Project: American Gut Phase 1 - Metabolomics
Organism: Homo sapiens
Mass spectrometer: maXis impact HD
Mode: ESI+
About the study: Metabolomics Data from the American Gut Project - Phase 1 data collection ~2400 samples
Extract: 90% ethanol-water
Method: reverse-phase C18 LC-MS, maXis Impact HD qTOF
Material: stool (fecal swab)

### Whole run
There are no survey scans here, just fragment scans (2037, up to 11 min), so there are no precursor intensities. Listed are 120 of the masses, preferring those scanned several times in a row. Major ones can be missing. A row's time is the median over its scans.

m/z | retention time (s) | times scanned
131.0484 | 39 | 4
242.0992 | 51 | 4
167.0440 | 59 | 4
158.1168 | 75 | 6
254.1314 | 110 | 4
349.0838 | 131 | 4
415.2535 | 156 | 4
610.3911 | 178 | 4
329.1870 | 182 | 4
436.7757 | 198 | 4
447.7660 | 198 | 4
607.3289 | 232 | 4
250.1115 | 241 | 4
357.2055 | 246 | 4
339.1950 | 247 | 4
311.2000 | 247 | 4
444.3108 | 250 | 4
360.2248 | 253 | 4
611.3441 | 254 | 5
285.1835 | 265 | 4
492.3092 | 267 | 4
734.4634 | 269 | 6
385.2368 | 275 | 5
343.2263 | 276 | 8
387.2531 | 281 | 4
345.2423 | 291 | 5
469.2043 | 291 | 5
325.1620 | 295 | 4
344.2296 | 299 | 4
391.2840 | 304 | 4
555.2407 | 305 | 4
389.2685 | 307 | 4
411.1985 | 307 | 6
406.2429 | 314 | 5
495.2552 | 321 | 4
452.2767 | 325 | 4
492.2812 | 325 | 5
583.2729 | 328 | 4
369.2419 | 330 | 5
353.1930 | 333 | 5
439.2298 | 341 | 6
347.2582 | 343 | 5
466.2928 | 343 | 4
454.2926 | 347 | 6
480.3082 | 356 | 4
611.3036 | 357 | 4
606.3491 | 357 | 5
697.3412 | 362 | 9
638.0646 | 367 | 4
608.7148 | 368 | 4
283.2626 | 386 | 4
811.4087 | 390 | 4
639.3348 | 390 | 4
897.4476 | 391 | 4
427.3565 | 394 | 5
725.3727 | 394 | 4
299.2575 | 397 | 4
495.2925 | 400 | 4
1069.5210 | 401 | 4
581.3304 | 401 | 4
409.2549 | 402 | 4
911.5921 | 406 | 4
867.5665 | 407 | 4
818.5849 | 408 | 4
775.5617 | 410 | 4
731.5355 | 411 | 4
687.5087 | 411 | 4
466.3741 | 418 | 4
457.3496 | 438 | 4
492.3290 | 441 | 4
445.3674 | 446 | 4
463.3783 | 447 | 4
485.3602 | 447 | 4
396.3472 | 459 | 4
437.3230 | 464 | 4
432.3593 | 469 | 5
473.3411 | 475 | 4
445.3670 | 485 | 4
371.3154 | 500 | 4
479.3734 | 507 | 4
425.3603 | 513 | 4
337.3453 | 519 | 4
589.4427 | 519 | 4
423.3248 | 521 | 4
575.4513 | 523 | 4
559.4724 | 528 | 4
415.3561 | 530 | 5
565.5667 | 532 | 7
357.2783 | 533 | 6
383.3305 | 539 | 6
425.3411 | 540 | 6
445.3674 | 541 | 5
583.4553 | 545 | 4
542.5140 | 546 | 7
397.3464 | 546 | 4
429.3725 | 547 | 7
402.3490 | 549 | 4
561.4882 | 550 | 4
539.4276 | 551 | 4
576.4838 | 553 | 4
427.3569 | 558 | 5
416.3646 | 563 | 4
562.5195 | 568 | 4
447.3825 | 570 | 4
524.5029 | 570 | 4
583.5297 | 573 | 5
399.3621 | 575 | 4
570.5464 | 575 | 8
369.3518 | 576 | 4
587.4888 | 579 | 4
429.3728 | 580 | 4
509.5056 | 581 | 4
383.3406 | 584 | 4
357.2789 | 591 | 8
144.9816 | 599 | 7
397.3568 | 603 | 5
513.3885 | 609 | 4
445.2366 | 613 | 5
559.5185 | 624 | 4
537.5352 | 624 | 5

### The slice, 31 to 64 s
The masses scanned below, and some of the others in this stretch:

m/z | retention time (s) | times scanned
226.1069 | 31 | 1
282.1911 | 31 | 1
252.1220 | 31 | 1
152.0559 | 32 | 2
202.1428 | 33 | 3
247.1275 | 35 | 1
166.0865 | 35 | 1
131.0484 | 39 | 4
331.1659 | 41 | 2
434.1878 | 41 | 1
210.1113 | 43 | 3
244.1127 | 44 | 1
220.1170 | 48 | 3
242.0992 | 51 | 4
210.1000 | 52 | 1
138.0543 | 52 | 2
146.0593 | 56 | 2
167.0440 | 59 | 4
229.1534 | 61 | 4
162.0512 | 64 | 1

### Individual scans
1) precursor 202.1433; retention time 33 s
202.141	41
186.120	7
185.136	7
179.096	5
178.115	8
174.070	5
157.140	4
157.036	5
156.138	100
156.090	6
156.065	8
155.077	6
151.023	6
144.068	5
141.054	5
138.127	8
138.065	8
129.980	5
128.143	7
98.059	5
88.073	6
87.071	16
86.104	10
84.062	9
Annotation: Ion C10H20NO3+, likely [M+H]+ of C10H19NO3; structure open.
Annotated peaks: 202.141 C10H20NO3+ precursor; 156.138 C9H18NO+ loss of CH2O2; 138.127 C9H16N+ loss of CH2O2 + H2O; 128.143 C8H18N+ loss of C2H2O3; 98.059 C5H8NO+

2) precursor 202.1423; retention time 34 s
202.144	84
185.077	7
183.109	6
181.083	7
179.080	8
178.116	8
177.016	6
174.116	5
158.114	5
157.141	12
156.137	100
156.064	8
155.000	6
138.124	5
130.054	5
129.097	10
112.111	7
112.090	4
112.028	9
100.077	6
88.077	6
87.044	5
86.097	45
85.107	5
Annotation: Ion C10H20NO3+, likely [M+H]+ of C10H19NO3; structure open. Likely class: Carboxylic acids and derivatives. A better scan would help confirm this.
Annotated peaks: 202.144 C10H20NO3+ precursor; 156.137 C9H18NO+ loss of CH2O2; 112.111 C7H14N+ loss of C3H6O3; 87.044 C4H7O2+; 86.097 C5H12N+
Possible structures for C10H19NO3 [M+H]+ (probability): CC(=O)C(C)NC(CC(C)C)C(=O)O (in silico): 0.07; CCC(C)C(NC(C)C(C)=O)C(=O)O (in silico): 0.06; none of these: 0.87

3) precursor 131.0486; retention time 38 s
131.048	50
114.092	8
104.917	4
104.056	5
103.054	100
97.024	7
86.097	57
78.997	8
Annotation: Losses from the precursor: CO to 103.054. By mass alone: 103.054 C8H7+.

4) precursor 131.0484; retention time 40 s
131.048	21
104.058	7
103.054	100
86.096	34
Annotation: Losses from the precursor: CO to 103.054. By mass alone: 103.054 C8H7+.

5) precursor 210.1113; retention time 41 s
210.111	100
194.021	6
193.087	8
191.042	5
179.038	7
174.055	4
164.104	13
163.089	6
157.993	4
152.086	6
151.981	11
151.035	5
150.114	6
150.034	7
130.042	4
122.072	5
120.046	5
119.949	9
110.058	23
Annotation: Tentative composition C11H16NO3+. A better scan would help confirm this.

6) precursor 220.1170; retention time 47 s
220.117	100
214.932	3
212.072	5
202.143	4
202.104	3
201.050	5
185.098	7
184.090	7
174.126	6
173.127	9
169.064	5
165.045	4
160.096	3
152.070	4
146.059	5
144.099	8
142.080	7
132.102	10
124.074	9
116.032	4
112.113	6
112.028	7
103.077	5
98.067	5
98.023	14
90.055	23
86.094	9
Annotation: Tentatively pantothenic acid, CC(C)(CO)C(O)C(=O)NCCC(=O)O (C9H17NO5, [M+H]+).

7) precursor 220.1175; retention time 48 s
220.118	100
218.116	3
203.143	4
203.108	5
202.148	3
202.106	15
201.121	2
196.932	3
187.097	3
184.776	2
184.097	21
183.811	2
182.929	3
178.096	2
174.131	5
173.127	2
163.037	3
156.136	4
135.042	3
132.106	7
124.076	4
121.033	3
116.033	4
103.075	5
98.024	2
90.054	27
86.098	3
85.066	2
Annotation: Composition C9H18NO5+; not identified further. A better scan would help confirm this.

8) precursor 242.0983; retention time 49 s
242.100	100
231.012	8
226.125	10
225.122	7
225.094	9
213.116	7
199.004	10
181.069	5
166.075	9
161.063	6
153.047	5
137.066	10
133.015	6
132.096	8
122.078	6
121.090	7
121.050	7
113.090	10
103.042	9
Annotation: Comes out with scan 6, and together they fit one molecule, C9H17NO5, as [M+H]+ there and [M+Na]+ here. That would make the ion C9H17NNaO5+.

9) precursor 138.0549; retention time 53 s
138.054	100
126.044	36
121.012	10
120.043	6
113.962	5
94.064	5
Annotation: Composition C7H8NO2+; not identified further.

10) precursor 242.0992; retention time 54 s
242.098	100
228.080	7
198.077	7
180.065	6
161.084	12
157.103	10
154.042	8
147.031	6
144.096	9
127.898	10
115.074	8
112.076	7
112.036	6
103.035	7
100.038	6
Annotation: Comes out with scan 6, and the two masses fit one molecule, C9H17NO5, as [M+H]+ there and [M+Na]+ here. So this ion is probably C9H17NNaO5+.

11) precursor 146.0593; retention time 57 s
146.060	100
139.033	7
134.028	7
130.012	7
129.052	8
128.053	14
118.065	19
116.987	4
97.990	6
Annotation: Tentative composition C9H8NO+.

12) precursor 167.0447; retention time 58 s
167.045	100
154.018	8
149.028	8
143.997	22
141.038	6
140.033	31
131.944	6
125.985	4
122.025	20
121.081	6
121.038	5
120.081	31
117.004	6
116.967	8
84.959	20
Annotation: Composition C7H7N2O3+; not identified further. A better scan would help confirm this.

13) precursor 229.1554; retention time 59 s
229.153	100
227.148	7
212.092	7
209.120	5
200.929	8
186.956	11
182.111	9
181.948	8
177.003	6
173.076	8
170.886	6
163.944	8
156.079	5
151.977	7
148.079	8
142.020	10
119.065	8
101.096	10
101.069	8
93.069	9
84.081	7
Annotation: Tentative composition C11H21N2O3+. A better scan would help confirm this.

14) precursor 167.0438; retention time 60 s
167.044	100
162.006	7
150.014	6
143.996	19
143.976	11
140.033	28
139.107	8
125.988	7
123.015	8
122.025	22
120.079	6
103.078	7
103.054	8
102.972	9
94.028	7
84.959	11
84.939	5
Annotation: Tentative composition C7H7N2O3+. A better scan would help confirm this.

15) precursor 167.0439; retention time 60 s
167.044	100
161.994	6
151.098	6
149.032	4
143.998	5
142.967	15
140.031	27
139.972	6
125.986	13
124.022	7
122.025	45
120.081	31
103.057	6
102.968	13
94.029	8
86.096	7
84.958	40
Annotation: Tentative composition C7H7N2O3+. The call may need more than this one scan.

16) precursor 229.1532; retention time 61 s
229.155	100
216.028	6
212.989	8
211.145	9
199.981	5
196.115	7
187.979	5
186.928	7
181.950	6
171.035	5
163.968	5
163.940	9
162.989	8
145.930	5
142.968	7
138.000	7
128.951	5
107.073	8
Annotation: Tentative composition C11H21N2O3+. A better scan would help confirm this.

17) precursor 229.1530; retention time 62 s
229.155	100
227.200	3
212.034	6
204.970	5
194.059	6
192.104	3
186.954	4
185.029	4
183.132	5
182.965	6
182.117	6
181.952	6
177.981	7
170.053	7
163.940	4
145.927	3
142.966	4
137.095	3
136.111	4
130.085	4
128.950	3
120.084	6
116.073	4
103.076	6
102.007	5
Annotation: Tentative composition C11H21N2O3+. A better scan would help confirm this.

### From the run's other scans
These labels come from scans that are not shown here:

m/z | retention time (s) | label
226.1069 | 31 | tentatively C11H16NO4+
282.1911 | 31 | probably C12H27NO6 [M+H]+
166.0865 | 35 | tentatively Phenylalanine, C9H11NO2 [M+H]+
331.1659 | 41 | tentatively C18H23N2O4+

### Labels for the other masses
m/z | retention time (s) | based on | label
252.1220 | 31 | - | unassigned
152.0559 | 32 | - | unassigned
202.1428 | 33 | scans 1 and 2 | probably C10H19NO3 [M+H]+
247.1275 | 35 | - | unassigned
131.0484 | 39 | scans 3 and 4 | unassigned
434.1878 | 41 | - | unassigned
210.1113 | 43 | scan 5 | tentatively C11H16NO3+
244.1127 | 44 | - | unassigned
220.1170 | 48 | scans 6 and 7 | tentatively pantothenic acid, C9H17NO5 [M+H]+
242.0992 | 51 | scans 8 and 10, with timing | probably [M+Na]+ of the molecule that gives 220.1170 (tentatively pantothenic acid)
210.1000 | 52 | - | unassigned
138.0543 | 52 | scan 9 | probably C7H8NO2+
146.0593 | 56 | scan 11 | tentatively C9H8NO+
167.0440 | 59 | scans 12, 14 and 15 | probably C7H7N2O3+
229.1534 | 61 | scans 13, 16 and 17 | tentatively C11H21N2O3+
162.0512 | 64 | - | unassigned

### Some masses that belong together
- At 48 s, 2 masses probably come from one molecule, tentatively pantothenic acid (C9H17NO5): 220.1170 [M+H]+ and 242.0992 [M+Na]+.